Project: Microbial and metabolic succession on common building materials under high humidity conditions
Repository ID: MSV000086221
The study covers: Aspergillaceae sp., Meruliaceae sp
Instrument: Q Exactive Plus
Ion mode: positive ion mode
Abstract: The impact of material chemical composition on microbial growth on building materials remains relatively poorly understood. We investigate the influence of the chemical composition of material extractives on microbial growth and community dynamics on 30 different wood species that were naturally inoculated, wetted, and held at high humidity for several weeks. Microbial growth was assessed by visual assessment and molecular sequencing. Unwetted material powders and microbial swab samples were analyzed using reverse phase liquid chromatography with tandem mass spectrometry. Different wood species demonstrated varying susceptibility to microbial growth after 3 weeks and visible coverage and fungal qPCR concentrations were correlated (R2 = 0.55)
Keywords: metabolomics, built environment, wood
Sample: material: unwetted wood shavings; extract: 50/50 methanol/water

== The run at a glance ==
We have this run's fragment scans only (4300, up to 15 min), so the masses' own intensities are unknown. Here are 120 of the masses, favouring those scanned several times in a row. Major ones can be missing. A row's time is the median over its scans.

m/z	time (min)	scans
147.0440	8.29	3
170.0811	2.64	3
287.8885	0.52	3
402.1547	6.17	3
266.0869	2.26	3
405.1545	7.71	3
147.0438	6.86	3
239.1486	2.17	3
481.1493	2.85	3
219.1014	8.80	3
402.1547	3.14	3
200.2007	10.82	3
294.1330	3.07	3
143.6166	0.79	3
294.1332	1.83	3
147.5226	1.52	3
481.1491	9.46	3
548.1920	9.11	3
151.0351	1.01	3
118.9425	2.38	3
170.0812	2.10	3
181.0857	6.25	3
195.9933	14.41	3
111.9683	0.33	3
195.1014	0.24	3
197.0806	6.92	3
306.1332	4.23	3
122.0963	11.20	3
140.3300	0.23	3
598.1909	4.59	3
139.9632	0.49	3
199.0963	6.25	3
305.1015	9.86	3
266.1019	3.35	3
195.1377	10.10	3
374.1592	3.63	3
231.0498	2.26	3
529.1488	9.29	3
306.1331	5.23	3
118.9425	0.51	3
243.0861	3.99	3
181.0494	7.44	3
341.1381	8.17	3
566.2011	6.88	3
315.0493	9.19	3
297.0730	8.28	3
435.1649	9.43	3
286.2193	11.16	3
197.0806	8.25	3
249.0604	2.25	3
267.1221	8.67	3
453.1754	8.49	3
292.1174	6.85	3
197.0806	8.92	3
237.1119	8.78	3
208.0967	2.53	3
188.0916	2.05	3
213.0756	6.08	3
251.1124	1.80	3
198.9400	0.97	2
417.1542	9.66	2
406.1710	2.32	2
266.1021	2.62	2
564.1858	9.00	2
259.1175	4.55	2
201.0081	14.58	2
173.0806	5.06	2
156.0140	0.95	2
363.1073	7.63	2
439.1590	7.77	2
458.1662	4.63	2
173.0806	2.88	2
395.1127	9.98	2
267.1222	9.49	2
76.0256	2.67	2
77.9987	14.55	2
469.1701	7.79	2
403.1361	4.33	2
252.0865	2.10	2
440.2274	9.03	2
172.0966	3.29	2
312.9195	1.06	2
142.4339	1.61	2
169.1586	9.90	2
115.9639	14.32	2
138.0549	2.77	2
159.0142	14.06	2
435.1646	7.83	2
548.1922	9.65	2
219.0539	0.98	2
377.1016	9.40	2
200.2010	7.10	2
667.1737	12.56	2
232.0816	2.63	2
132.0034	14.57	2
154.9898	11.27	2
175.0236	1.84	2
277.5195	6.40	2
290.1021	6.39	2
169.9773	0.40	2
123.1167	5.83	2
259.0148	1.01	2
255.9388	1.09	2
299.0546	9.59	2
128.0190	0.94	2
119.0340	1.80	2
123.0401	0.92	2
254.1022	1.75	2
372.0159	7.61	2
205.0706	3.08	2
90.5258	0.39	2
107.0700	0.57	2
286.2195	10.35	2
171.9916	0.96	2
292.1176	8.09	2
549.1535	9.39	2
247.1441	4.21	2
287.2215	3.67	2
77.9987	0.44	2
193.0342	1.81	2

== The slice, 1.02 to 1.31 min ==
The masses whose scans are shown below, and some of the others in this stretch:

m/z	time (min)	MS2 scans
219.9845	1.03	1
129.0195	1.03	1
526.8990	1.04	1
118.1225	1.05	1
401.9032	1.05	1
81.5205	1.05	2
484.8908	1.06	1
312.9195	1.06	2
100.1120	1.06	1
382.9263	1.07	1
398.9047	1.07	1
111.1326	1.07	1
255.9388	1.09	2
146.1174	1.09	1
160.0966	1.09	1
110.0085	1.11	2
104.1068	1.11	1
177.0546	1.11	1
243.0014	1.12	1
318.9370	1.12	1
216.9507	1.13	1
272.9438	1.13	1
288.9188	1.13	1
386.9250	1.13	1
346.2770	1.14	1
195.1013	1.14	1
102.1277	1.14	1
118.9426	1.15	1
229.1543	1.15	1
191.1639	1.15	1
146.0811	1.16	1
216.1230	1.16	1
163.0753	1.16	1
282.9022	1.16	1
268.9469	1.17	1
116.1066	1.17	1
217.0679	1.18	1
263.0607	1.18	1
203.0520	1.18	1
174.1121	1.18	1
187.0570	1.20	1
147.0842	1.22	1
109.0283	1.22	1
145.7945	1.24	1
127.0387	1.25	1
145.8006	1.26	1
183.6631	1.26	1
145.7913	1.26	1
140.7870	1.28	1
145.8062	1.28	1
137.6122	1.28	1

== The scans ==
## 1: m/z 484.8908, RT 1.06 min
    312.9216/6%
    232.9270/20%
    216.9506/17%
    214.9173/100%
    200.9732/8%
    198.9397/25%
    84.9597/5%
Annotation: Likely inorganic or metal-containing ion.

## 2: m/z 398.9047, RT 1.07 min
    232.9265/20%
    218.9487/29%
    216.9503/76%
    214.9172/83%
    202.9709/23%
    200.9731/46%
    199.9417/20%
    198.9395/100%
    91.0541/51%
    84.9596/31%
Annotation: Likely inorganic or metal-containing ion.

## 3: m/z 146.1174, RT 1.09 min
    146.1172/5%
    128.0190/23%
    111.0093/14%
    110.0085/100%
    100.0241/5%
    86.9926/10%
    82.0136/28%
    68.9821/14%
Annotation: Tentative composition C7H16NO2+. Much of the strong signal is not assigned to this ion.

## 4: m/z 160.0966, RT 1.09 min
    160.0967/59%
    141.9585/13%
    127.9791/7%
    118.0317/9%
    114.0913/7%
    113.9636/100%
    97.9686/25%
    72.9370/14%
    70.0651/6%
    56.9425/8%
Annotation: The ion is C7H14NO3+. This scan alone may not settle the call. Much of the strong signal is not assigned to this ion.

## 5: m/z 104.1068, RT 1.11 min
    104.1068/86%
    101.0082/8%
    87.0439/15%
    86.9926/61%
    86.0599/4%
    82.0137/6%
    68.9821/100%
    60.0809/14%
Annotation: The ion is C5H14NO+. Much of the strong signal is not assigned to this ion.

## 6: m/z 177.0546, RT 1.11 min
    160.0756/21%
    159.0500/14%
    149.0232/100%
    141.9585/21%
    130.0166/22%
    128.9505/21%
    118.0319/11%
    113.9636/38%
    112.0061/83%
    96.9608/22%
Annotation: Tentative composition C10H9O3+. This scan alone may not settle the call. Much of the strong signal is not assigned to this ion.

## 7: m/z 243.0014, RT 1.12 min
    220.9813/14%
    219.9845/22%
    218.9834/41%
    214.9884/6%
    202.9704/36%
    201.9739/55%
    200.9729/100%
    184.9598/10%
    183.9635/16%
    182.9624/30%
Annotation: Likely inorganic or metal-containing ion.

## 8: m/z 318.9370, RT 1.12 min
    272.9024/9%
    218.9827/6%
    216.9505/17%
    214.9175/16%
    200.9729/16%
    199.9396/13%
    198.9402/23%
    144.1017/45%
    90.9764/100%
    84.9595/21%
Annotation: Likely inorganic or metal-containing ion.

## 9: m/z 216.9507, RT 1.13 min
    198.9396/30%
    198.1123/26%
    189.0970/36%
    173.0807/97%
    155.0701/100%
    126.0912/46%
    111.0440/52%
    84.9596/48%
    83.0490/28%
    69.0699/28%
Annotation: Precursor loses H2O to 198.9396. Formula: undetermined. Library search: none.

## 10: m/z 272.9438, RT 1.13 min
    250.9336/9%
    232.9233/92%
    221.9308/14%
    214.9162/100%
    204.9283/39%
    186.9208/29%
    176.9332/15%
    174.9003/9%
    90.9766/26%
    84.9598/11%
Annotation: Likely inorganic or metal-containing ion.

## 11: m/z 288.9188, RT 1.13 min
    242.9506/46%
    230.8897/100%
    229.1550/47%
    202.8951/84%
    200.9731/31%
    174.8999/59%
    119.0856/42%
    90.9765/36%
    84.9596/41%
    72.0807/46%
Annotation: Likely inorganic or metal-containing ion.

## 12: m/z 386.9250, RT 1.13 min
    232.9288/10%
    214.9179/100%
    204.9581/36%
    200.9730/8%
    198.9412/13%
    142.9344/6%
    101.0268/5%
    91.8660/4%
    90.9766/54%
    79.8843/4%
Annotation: Likely inorganic or metal-containing ion.

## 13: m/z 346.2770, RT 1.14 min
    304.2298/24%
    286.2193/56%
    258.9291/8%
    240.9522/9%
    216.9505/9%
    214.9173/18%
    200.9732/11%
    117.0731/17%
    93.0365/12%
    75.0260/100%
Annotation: Precursor loses C3H6 to 304.2298. Ranked ion formulas (unconfirmed): C19H40NO2S+ 0.17. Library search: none.

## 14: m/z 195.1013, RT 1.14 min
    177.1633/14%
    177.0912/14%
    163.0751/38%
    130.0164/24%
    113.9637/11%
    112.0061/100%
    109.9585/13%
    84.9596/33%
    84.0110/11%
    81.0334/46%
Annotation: Likely formula C11H14O3 ([M+H]+, ion C11H15O3+). Much of the strong signal is not assigned to this ion.

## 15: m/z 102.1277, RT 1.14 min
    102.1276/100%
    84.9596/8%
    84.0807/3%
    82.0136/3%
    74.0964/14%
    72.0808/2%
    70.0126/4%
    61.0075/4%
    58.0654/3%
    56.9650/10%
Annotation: Tentatively Triethylamine, CCN(CC)CC (C6H15N, [M+H]+).

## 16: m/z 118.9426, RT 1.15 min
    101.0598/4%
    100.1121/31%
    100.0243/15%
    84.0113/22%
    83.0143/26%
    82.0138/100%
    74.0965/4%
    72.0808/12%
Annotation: Formula: undetermined. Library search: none.

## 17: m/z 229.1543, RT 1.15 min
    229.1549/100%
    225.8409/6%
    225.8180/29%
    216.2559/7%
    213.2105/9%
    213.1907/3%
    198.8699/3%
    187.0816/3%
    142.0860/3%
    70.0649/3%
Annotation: Fragments with one fitting formula: 142.0860 C7H12NO2+, 70.0649 C4H8N+. Formula: undetermined. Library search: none.

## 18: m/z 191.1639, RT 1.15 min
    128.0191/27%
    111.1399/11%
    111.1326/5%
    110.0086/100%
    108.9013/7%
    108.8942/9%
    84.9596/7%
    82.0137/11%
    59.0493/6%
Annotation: The ion is C10H23O3+. This scan alone may not settle the call. Much of the strong signal is not assigned to this ion.

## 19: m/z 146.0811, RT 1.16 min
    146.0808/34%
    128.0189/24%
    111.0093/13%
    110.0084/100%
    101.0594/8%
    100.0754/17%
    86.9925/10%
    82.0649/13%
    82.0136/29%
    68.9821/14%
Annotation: Tentative composition C6H12NO3+. Much of the strong signal is not assigned to this ion.

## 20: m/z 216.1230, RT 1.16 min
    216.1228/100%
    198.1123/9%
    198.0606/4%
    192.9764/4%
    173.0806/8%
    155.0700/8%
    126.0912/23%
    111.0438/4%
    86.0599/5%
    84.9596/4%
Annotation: Likely formula C10H17NO4 ([M+H]+, ion C10H18NO4+).
Fragment ions:
- m/z 216.1228 C10H18NO4+ precursor
- m/z 198.1123 C10H16NO3+ (loss of H2O)
- m/z 173.0806 C8H13O4+ (loss of C2H5N)
- m/z 155.0700 C8H11O3+ (loss of C2H7NO)
- m/z 126.0912 C7H12NO+ (loss of C3H6O3)
- m/z 111.0438 C6H7O2+
- m/z 86.0599 C4H8NO+

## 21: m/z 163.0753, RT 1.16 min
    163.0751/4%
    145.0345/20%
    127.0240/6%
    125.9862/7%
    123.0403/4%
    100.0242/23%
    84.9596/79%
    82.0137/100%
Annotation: The ion is C10H11O2+. This scan alone may not settle the call. Much of the strong signal is not assigned to this ion.

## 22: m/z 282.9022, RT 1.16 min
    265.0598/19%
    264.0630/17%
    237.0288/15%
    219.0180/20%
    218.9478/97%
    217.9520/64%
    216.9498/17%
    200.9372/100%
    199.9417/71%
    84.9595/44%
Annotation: Likely inorganic or metal-containing ion.

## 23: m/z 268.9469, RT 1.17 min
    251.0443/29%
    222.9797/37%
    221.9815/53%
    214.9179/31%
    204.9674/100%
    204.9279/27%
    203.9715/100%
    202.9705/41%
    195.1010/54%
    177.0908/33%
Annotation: Likely inorganic or metal-containing ion.

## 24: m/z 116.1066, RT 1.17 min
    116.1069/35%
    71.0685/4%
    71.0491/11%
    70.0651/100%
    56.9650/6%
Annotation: The ion is C6H14NO+.
Fragment ions:
- m/z 116.1069 C6H14NO+ precursor
- m/z 71.0491 C4H7O+ (loss of C2H7N)
- m/z 70.0651 C4H8N+ (loss of C2H6O)

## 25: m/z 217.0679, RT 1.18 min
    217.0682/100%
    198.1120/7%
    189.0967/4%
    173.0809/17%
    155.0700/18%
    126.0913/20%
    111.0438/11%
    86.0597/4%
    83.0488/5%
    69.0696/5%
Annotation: The ion is C7H14NaO6+. This ion alone may not settle the call.

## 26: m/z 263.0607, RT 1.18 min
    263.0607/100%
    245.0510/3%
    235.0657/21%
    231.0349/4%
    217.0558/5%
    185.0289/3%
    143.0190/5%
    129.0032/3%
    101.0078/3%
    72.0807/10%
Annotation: Precursor loses H2O to 245.0510, CO to 235.0657, CH4O to 231.0349, CH2O2 to 217.0558. Formula: undetermined. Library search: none.

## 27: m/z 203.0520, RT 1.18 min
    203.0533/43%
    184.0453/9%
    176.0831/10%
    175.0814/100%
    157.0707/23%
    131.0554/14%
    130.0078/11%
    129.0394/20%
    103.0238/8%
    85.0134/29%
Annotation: Formula: undetermined. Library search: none.

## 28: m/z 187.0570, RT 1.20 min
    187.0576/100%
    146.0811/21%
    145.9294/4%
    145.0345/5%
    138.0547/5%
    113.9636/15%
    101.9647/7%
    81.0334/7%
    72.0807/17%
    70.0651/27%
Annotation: Formula: undetermined. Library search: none.

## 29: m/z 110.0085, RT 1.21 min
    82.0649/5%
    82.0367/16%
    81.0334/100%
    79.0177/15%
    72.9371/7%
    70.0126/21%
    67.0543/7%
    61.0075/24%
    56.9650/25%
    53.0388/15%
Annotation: Formula: undetermined. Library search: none.

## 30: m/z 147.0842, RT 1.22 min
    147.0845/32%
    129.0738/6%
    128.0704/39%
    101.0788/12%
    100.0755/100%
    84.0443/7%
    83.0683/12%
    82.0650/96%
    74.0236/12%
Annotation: Likely formula C6H11NO3 ([M+H]+, ion C6H12NO3+). Likely class: Carboxylic acids and derivatives. The selected precursor is its M+1 isotope peak.

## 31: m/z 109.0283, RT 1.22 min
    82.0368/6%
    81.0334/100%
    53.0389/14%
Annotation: The ion is C6H5O2+.
Fragment ions:
- m/z 81.0334 C5H5O+ (loss of CO)
- m/z 53.0389 C4H5+ (loss of C2O2)

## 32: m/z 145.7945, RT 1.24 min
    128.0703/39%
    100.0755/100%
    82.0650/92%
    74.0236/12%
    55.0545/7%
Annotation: Formula: undetermined. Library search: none.

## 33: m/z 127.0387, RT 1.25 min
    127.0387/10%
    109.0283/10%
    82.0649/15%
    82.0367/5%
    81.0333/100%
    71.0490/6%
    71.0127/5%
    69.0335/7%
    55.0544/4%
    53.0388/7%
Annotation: The ion is C6H7O3+.
Fragment ions:
- m/z 127.0387 C6H7O3+ precursor
- m/z 109.0283 C6H5O2+ (loss of H2O)
- m/z 81.0333 C5H5O+ (loss of CH2O2)
- m/z 71.0490 C4H7O+ (loss of C2O2)
- m/z 71.0127 C3H3O2+ (loss of C3H4O)
- m/z 69.0335 C4H5O+ (loss of C2H2O2)
- m/z 55.0544 C4H7+ (loss of C2O3)
- m/z 53.0388 C4H5+ (loss of C2H2O3)

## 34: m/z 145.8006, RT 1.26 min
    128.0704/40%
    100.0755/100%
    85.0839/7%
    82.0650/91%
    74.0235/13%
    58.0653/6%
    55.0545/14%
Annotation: Formula: undetermined. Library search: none.

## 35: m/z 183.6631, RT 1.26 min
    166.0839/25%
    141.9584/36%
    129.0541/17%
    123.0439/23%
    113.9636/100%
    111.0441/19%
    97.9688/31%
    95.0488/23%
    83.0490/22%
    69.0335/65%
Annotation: Formula: undetermined. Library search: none.

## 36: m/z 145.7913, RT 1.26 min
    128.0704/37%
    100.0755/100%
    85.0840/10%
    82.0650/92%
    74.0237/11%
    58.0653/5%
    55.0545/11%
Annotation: Formula: undetermined. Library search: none.

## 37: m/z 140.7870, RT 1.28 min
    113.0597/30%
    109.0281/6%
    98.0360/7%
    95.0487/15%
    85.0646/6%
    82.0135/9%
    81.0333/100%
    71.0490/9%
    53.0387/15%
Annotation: Formula: undetermined. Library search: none.

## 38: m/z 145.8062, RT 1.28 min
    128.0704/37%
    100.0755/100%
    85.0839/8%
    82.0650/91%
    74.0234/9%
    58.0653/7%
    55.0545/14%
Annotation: Formula: undetermined. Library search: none.

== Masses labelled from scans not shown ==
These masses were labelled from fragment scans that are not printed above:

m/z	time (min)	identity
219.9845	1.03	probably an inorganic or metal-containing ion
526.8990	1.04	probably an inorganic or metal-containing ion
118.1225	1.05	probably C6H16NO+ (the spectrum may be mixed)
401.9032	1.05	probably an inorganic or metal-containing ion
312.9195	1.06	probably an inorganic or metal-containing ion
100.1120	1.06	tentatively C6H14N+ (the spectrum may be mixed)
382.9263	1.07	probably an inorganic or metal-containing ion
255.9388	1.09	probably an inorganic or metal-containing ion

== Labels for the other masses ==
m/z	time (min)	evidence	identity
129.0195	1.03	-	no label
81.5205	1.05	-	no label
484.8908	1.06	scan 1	probably an inorganic or metal-containing ion
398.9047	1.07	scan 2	probably an inorganic or metal-containing ion
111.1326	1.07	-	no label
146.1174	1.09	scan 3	tentatively C7H16NO2+ (the spectrum may be mixed)
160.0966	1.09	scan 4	probably C7H14NO3+ (the spectrum may be mixed)
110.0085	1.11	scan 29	no label
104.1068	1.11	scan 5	probably C5H14NO+ (the spectrum may be mixed)
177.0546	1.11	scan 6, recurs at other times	tentatively C10H9O3+ (the spectrum may be mixed) (perhaps background, or a peak's tail)
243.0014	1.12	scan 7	probably an inorganic or metal-containing ion
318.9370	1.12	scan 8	probably an inorganic or metal-containing ion
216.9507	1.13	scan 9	no label
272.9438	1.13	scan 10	probably an inorganic or metal-containing ion
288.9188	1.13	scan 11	probably an inorganic or metal-containing ion
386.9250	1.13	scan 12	probably an inorganic or metal-containing ion
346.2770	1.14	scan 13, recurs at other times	no label (perhaps background, or a peak's tail)
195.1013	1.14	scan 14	probably C11H14O3 [M+H]+ (the spectrum may be mixed)
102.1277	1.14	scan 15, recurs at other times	tentatively Triethylamine, C6H15N [M+H]+, usually a lab contaminant (perhaps background, or a peak's tail)
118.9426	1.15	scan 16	no label
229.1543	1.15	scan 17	no label
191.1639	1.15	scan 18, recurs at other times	probably C10H23O3+ (the spectrum may be mixed) (perhaps background, or a peak's tail)
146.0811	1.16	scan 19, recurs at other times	tentatively C6H12NO3+ (the spectrum may be mixed) (perhaps background, or a peak's tail)
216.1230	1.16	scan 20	probably C10H17NO4 [M+H]+
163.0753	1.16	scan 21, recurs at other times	probably C10H11O2+ (the spectrum may be mixed) (perhaps background, or a peak's tail)
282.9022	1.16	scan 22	probably an inorganic or metal-containing ion
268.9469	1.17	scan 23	probably an inorganic or metal-containing ion
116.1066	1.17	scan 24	C6H14NO+
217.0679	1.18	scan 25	probably C7H14NaO6+
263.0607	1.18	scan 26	no label
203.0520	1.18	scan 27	no label
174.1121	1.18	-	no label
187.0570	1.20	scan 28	no label
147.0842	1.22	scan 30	perhaps an isotope peak of C6H12NO3+
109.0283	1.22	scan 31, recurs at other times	C6H5O2+ (perhaps background, or a peak's tail)
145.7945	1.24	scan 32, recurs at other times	no label (perhaps background, or a peak's tail)
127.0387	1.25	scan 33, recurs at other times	C6H7O3+ (perhaps background, or a peak's tail)
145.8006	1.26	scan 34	no label
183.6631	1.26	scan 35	no label
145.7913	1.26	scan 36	no label
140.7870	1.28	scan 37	no label
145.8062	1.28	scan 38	no label
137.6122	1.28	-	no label